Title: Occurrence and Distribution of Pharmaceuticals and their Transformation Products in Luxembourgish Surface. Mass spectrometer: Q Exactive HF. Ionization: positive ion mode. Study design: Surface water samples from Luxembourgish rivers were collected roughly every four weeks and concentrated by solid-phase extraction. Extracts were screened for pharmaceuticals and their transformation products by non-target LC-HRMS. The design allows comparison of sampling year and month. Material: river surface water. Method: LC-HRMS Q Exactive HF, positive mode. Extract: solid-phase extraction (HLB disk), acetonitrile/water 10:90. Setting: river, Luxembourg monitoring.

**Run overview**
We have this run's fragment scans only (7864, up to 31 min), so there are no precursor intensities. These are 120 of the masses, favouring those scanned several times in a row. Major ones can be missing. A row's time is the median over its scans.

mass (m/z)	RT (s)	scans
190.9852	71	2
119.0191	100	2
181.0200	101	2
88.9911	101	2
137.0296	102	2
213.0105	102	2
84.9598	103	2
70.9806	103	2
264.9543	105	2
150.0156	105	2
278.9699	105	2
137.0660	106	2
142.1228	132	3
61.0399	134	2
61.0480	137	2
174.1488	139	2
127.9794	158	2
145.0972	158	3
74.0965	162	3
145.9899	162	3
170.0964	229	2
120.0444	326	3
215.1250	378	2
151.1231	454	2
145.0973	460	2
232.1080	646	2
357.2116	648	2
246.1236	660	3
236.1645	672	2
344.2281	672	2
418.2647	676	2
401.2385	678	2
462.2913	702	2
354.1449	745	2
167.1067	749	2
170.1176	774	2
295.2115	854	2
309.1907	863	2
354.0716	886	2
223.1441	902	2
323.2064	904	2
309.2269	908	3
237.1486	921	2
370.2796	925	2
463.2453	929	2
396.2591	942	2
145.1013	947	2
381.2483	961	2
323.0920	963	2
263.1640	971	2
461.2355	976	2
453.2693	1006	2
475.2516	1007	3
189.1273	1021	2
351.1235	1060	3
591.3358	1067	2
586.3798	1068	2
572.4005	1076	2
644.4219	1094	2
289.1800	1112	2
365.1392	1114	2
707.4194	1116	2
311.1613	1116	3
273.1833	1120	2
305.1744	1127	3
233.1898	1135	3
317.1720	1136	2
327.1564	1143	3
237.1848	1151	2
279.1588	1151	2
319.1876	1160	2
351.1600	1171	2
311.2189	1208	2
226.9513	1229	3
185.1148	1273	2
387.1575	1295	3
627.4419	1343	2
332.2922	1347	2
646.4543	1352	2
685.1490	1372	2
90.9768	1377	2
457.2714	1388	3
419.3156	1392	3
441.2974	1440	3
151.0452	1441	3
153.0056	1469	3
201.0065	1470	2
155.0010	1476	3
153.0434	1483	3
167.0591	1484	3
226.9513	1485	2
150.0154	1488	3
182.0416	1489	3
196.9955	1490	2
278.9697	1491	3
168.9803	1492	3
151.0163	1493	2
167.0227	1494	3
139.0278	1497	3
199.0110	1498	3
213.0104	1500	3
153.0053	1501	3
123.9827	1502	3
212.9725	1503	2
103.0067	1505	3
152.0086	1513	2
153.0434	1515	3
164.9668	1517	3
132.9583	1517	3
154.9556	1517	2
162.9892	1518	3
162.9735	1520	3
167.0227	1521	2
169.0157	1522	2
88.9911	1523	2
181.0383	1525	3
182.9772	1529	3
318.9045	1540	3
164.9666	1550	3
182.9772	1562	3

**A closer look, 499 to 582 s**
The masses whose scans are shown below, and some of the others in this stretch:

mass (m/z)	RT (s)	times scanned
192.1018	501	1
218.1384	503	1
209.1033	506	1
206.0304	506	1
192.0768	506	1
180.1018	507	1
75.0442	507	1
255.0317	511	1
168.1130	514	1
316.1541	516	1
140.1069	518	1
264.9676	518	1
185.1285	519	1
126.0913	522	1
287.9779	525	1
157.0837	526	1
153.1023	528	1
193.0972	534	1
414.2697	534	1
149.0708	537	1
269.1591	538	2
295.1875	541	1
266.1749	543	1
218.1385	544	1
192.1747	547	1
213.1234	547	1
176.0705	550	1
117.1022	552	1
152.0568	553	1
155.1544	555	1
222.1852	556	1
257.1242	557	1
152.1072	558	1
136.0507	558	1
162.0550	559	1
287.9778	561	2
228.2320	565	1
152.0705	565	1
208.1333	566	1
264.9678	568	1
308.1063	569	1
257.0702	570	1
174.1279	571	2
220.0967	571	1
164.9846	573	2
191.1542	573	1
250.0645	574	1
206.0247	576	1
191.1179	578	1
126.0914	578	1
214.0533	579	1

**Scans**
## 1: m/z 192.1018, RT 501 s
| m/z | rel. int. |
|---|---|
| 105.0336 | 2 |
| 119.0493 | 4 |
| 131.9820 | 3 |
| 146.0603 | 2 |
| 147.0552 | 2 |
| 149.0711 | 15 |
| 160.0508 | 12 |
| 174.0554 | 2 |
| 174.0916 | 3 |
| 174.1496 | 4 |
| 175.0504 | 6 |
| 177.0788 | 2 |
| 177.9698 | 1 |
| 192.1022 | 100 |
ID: Tentative composition C11H14NO2+.

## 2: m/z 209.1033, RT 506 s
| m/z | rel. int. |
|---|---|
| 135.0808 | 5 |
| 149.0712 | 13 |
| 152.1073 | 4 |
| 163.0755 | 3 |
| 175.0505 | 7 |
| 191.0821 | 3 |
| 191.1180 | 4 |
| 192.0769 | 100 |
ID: The ion is C9H13N4O2+. (p = 0.97).
Peaks:
- 192.0769 C9H10N3O2+ (loss of NH3)
- 149.0712 C8H9N2O+ (loss of CH4N2O)

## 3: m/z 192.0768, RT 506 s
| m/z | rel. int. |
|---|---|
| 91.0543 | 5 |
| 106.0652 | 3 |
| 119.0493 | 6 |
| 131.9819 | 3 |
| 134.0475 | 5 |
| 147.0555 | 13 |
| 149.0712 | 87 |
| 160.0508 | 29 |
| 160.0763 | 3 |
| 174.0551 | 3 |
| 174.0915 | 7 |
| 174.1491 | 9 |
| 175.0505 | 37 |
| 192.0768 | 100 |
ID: The ion is C9H10N3O2+. Another ion of the same compound would help confirm this. (p = 0.95).
Peaks:
- 192.0768 precursor
- 175.0505 C9H7N2O2+ (loss of NH3)
- 160.0508 C8H6N3O+ (loss of CH4O)
- 149.0712 C8H9N2O+ (loss of HNCO)
- 147.0555 C8H7N2O+ (loss of CH3NO)
- 119.0493 C8H7O+ (loss of CH3N3O)
- 91.0543 C7H7+

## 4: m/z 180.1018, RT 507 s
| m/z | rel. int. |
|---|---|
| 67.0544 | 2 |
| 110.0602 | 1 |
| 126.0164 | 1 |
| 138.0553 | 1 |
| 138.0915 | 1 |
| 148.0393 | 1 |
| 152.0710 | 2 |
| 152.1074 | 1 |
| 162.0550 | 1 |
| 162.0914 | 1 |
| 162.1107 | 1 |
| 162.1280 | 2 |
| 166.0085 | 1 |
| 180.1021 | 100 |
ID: Likely formula C10H13NO2 ([M+H]+, ion C10H14NO2+). (p = 0.96).
Candidates for C10H13NO2 [M+H]+, with the chance of each:
- phenacetin, CCOc1ccc(NC(C)=O)cc1 (0.39)
- none of these (0.61)
Peaks:
- 180.1021 precursor
- 162.0914 C10H12NO+ (loss of H2O)
- 152.1074 C9H14NO+ (loss of CO)
- 152.0710 C8H10NO2+ (loss of C2H4)
- 138.0915 C8H12NO+ (loss of C2H2O)
- 138.0553 C7H8NO2+ (loss of C3H6)
- 110.0602 C6H8NO+ (loss of C4H6O)
- 67.0544 C5H7+

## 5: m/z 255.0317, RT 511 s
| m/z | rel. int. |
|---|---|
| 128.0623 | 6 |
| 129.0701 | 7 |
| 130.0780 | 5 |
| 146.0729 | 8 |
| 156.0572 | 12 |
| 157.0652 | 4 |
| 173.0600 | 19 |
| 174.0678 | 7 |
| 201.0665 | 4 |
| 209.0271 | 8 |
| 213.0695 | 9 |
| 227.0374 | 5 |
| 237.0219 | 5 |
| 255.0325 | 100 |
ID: The ion is C11H11O5S+. (p = 0.96).
Peaks:
- 255.0325 precursor
- 237.0219 C11H9O4S+ (loss of H2O)
- 227.0374 C10H11O4S+ (loss of CO)
- 209.0271 C10H9O3S+ (loss of CH2O2)
- 174.0678 C11H10O2+•
- 173.0600 C11H9O2+ (loss of H2O3S)
- 157.0652 C11H9O+ (loss of H2O4S)
- 156.0572 C11H8O+•
- 146.0729 C10H10O+•
- 130.0780 C10H10+•
- 129.0701 C10H9+
- 128.0623 C10H8+•

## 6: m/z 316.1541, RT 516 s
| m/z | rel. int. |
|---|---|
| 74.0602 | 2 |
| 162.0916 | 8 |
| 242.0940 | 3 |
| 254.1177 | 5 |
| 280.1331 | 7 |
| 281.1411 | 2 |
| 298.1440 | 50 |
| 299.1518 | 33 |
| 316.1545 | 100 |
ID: Likely formula C18H21NO4 ([M+H]+, ion C18H22NO4+). (p = 0.95).
Candidates for C18H21NO4 [M+H]+, with the chance of each:
- Codeine-N-oxide, COc1ccc2c3c1OC1C(O)C=CC4C(C2)[N+](C)([O-])CCC341 (0.27)
- Cc1ccc2c3c1OC1C(=O)CCC4(O)C(C2)[N+](C)([O-])CCC314 (0.17)
- none of these (0.56)
Peaks:
- 316.1545 precursor
- 299.1518 C18H21NO3+•
- 298.1440 C18H20NO3+ (loss of H2O)
- 280.1331 C18H18NO2+ (loss of 2 H2O)
- 254.1177 C16H16NO2+ (loss of C2H6O2)
- 162.0916 C10H12NO+
- 74.0602 C3H8NO+

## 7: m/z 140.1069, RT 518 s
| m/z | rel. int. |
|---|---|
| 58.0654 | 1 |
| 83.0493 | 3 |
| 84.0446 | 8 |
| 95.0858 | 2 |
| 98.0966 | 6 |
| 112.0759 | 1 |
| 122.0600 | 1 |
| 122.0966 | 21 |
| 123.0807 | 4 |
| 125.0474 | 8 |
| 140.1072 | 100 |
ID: Likely formula C8H13NO ([M+H]+, ion C8H14NO+). (p = 0.95).
Candidates for C8H13NO [M+H]+, with the chance of each:
- 5-imino-3,3-dimethylcyclohexan-1-one, CC1(C)CC(=N)CC(=O)C1 (0.21)
- CC1=CC(=O)CC(C)(C)N1 (in silico) (0.03)
- none of these (0.76)
Peaks:
- 140.1072 precursor
- 123.0807 C8H11O+ (loss of NH3)
- 122.0966 C8H12N+ (loss of H2O)
- 112.0759 C6H10NO+ (loss of C2H4)
- 98.0966 C6H12N+ (loss of C2H2O)
- 95.0858 C7H11+ (loss of CH3NO)
- 84.0446 C4H6NO+ (loss of C4H8)
- 83.0493 C5H7O+ (loss of C3H7N)
- 58.0654 C3H8N+ (loss of C5H6O)

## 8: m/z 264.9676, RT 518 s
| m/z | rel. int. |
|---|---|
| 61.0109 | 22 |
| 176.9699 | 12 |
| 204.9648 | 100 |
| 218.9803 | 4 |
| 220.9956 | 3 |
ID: Likely inorganic or metal-containing ion. (p = 0.80)

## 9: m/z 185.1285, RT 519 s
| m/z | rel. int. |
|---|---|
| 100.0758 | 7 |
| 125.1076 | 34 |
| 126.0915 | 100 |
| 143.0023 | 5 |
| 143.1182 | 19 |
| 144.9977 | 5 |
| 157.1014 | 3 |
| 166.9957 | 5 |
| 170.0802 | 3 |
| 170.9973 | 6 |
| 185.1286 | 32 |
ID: [M+H]+ of C9H16N2O2, probably N-[3-(2-oxopyrrolidin-1-yl)propyl]acetamide, CC(=O)NCCCN1CCCC1=O. (p = 0.73).
Candidates for C9H16N2O2 [M+H]+, with the chance of each:
- N-[3-(2-oxopyrrolidin-1-yl)propyl]acetamide, CC(=O)NCCCN1CCCC1=O (0.73)
- none of these (0.27)
Peaks:
- 185.1286 precursor
- 143.1182 C7H15N2O+ (loss of C2H2O)
- 126.0915 C7H12NO+ from *CCCN1CCCC1=O
- 125.1076 C7H13N2+ (loss of C2H4O2)
- 100.0758 C5H10NO+ (loss of C4H7NO)

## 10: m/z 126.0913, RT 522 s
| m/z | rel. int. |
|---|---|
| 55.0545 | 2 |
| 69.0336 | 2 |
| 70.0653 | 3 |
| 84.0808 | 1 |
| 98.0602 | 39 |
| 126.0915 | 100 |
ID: The ion is C7H12NO+. Possibly formed in the source. (p = 1.00).
Peaks:
- 126.0915 precursor
- 98.0602 C5H8NO+ (loss of C2H4)
- 70.0653 C4H8N+ (loss of C3H4O)
- 69.0336 C4H5O+ (loss of C3H7N)

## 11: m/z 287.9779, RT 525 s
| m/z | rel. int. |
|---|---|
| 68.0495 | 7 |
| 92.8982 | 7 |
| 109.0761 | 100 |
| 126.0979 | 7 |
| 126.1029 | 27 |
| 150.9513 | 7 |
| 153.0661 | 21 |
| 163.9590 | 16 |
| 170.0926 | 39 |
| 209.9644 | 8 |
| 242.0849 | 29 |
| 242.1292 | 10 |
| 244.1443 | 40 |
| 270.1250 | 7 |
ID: Small ions: 68.0495 C4H6N+.

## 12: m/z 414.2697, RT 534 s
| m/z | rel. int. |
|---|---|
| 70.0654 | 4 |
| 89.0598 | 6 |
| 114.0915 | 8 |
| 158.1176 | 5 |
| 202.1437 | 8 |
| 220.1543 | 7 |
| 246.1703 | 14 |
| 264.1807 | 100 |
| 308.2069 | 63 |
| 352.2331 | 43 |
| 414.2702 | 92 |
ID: Likely formula C18H39NO9 ([M+H]+, ion C18H40NO9+). (p = 0.96).
Peaks:
- 414.2702 precursor
- 352.2331 C16H34NO7+ (loss of C2H6O2)
- 308.2069 C14H30NO6+
- 264.1807 C12H26NO5+
- 220.1543 C10H22NO4+
- 202.1437 C10H20NO3+
- 158.1176 C8H16NO2+
- 114.0915 C6H12NO+
- 89.0598 C4H9O2+
- 70.0654 C4H8N+

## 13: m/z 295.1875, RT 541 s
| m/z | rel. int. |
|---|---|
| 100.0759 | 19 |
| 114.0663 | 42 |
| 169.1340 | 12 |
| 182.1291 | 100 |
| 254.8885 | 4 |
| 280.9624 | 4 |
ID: Small ions: 114.0663 C4H8N3O+, 100.0759 C5H10NO+. Formula candidates: C13H23N6O2+, score 0.40.

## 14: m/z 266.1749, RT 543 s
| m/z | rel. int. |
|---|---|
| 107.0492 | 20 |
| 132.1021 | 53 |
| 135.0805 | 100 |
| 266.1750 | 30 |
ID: The ion is C15H24NO3+. (p = 1.00).
Peaks:
- 266.1750 precursor
- 135.0805 C9H11O+
- 132.1021 C6H14NO2+
- 107.0492 C7H7O+

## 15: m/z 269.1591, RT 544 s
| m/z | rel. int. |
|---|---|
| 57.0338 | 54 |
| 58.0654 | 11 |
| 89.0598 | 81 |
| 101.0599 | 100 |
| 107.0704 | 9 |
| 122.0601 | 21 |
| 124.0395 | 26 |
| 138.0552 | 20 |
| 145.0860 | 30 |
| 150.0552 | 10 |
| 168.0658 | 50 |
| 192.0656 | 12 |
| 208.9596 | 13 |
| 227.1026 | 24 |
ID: Likely formula C11H24O7 ([M+H]+, ion C11H25O7+). (p = 0.97).
Candidates for C11H24O7 [M+H]+, with the chance of each:
- 1,3-bis[2-(2-hydroxyethoxy)ethoxy]propan-2-ol, OCCOCCOCC(O)COCCOCCO (0.20)
- OCCOCCOCC(CO)OCCOCCO (in silico) (0.04)
- none of these (0.76)
Peaks:
- 145.0860 C7H13O3+
- 107.0704 C4H11O3+
- 101.0599 C5H9O2+
- 89.0598 C4H9O2+
- 57.0338 C3H5O+

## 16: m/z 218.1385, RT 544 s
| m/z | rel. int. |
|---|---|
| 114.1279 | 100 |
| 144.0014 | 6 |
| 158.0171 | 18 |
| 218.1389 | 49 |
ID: The ion is C10H20NO4+. (p = 0.94). Likely class: Carboxylic acids and derivatives.
Peaks:
- 218.1389 precursor
- 114.1279 C7H16N+

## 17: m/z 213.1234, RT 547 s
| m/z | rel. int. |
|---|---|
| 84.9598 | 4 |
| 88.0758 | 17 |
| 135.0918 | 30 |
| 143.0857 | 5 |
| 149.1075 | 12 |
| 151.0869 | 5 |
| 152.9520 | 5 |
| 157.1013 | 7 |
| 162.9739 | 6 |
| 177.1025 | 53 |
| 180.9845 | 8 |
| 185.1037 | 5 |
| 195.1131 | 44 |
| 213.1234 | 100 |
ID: Likely formula C10H16N2O3 ([M+H]+, ion C10H17N2O3+). (p = 0.95).
Candidates for C10H16N2O3 [M+H]+, with the chance of each:
- Cc1cnc(C)c(CC(O)C(O)CO)n1 (in silico) (0.08)
- 4-(5,6-dimethylpyrazin-2-yl)butane-1,2,3-triol, Cc1ncc(CC(O)C(O)CO)nc1C (0.07)
- Cc1cnc(CC(O)C(O)CO)c(C)n1 (in silico) (0.04)
- none of these (0.81)
Peaks:
- 213.1234 precursor
- 195.1131 C10H15N2O2+ (loss of H2O)
- 177.1025 C10H13N2O+ (loss of 2 H2O)
- 151.0869 C8H11N2O+ (loss of C2H6O2)
- 149.1075 C9H13N2+ (loss of CH2O2 + H2O)
- 135.0918 C8H11N2+ (loss of C2H6O3)
- 88.0758 C4H10NO+

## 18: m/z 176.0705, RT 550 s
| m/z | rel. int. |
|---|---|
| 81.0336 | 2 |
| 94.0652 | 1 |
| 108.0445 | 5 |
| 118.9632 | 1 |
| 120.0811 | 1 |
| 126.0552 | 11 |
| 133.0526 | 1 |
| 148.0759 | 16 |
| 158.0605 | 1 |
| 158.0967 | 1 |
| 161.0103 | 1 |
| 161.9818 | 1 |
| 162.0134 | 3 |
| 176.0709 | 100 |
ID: The ion is C10H10NO2+. (p = 0.99).
Peaks:
- 176.0709 precursor
- 158.0605 C10H8NO+ (loss of H2O)
- 148.0759 C9H10NO+ (loss of CO)
- 126.0552 C6H8NO2+ (loss of C4H2)
- 120.0811 C8H10N+ (loss of C2O2)
- 108.0445 C6H6NO+ (loss of C4H4O)
- 94.0652 C6H8N+ (loss of C4H2O2)
- 81.0336 C5H5O+ (loss of C5H5NO)

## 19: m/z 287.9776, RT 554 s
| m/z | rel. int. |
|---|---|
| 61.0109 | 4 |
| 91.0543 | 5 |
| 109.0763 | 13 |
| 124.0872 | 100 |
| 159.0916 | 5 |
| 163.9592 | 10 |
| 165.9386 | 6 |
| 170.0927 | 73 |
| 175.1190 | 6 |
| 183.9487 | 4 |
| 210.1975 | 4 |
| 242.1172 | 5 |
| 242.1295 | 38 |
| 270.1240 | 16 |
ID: No annotation.

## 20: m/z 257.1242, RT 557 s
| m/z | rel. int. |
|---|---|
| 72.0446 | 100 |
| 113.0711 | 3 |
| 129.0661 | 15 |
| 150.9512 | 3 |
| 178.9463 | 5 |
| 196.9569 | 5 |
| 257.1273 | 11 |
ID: The ion is C10H17N4O4+. (p = 0.99).
Peaks:
- 257.1273 precursor
- 129.0661 C5H9N2O2+
- 72.0446 C3H6NO+

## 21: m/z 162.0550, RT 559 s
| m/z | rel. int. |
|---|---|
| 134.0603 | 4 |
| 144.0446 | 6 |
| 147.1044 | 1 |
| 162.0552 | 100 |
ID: Likely formula C9H7NO2 ([M+H]+, ion C9H8NO2+). (p = 0.98).
Peaks:
- 162.0552 precursor
- 144.0446 C9H6NO+ (loss of H2O)
- 134.0603 C8H8NO+ (loss of CO)

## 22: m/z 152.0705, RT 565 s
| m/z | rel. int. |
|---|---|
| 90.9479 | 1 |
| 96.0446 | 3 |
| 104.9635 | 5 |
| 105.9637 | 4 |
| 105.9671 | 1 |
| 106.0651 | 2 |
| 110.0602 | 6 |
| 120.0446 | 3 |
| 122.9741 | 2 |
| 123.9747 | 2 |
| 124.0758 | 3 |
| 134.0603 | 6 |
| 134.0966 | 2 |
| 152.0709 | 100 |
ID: The ion is C8H10NO2+. (p = 1.00).
Candidates for C8H9NO2 [M+H]+, with the chance of each:
- Acetaminophen, CC(=O)Nc1ccc(O)cc1 (0.06)
- 2,6,7,8-tetrahydro-1,2-benzoxazin-5-one, O=C1CCCC2=C1C=CNO2 (0.04)
- none of these (0.90)
Peaks:
- 152.0709 precursor
- 134.0603 C8H8NO+ (loss of H2O)
- 124.0758 C7H10NO+ (loss of CO)
- 120.0446 C7H6NO+ (loss of CH4O)
- 110.0602 C6H8NO+ (loss of C2H2O)
- 106.0651 C7H8N+ (loss of CH2O2)
- 96.0446 C5H6NO+ (loss of C3H4O)

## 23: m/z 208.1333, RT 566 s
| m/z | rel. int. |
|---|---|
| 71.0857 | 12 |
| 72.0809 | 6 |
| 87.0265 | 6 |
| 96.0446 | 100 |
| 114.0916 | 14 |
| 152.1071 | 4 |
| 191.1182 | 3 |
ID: The ion is C12H18NO2+. (p = 0.96).
Peaks:
- 152.1071 C9H14NO+ (loss of C3H4O)
- 114.0916 C6H12NO+ (loss of C6H6O)
- 96.0446 C5H6NO+
- 72.0809 C4H10N+
- 71.0857 C5H11+

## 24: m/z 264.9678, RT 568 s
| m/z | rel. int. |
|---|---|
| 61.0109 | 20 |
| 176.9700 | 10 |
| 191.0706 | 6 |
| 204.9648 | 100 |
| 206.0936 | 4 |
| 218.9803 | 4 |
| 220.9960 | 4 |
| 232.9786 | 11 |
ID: Likely inorganic or metal-containing ion. (p = 0.80)

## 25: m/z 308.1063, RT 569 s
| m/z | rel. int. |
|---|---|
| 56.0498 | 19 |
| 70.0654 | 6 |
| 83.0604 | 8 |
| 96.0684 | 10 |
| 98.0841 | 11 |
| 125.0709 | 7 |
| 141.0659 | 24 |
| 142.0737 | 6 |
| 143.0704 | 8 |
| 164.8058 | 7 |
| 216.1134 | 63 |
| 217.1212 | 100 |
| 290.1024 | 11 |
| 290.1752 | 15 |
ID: Formula candidates: C14H18N3O3S+, score 0.79. The first would be C14H17N3O3S as [M+H]+. Assuming C14H18N3O3S+: assigned product ions: 216.1134 C12H14N3O+, 141.0659 C6H9N2O2+, 125.0709 C6H9N2O+, 83.0604 C4H7N2+, 70.0654 C4H8N+, 56.0498 C3H6N+.

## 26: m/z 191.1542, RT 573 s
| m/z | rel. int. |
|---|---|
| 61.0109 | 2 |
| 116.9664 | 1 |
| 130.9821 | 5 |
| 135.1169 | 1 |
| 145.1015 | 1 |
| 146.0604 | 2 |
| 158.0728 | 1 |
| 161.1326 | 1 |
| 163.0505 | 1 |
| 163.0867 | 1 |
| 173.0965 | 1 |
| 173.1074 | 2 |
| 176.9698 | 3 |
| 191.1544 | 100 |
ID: Small ions: 161.1326 C12H17+, 145.1015 C11H13+, 135.1169 C10H15+.

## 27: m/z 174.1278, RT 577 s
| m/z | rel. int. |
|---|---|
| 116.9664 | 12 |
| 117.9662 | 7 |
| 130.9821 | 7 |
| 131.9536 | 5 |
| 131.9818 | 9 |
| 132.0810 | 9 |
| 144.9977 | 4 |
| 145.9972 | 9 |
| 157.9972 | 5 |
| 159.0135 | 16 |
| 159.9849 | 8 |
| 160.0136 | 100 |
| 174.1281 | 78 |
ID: Tentative composition C12H16N+. Another ion of the same compound would help confirm this. Much of the strong signal is not assigned to this ion.

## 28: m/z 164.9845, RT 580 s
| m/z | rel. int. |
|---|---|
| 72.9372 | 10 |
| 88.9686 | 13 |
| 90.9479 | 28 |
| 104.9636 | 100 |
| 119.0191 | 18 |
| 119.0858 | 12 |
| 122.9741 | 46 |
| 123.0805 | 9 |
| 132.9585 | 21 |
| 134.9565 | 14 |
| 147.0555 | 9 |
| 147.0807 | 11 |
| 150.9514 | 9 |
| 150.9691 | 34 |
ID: Likely inorganic or metal-containing ion. (p = 0.80)

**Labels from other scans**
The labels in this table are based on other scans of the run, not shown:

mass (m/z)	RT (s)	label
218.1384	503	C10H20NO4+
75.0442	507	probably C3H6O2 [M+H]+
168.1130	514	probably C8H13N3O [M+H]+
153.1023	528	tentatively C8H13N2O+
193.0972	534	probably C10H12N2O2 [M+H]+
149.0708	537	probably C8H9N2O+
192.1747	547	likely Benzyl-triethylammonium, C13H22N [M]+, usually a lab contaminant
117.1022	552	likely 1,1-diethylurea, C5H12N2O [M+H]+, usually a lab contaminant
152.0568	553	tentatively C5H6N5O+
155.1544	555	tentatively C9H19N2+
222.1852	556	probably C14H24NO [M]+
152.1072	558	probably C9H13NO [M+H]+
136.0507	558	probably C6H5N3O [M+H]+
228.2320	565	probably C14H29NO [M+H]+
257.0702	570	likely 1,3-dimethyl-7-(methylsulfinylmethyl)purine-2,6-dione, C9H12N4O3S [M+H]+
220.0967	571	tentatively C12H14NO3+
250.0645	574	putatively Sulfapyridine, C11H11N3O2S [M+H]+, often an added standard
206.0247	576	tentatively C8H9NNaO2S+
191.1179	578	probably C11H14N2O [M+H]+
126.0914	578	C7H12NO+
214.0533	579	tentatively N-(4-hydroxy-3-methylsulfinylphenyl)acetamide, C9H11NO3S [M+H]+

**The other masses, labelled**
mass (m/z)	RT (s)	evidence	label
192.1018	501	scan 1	tentatively C11H14NO2+
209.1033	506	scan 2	C9H13N4O2+
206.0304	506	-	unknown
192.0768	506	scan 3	probably C9H10N3O2+
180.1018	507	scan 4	probably C10H13NO2 [M+H]+
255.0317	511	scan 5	C11H11O5S+
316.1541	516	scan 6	probably C18H21NO4 [M+H]+
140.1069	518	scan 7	probably C8H13NO [M+H]+
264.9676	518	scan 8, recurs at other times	probably an inorganic or metal-containing ion (perhaps background, or a peak's tail)
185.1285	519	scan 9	likely N-[3-(2-oxopyrrolidin-1-yl)propyl]acetamide, C9H16N2O2 [M+H]+
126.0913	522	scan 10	C7H12NO+
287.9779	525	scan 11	unknown
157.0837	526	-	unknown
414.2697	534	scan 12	probably C18H39NO9 [M+H]+
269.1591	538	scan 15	probably C11H24O7 [M+H]+
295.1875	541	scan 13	unknown
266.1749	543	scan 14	C15H24NO3+
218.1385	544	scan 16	C10H20NO4+
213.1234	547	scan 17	probably C10H16N2O3 [M+H]+
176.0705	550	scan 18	C10H10NO2+
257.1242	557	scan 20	C10H17N4O4+
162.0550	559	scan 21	probably C9H7NO2 [M+H]+
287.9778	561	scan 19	unknown
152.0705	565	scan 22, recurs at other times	C8H10NO2+ (perhaps background, or a peak's tail)
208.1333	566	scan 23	C12H18NO2+
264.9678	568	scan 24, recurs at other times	probably an inorganic or metal-containing ion (perhaps background, or a peak's tail)
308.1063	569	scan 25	unknown
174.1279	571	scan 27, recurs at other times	tentatively C12H16N+ (the spectrum may be mixed) (perhaps background, or a peak's tail)
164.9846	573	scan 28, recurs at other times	probably an inorganic or metal-containing ion (perhaps background, or a peak's tail)
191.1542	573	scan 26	unknown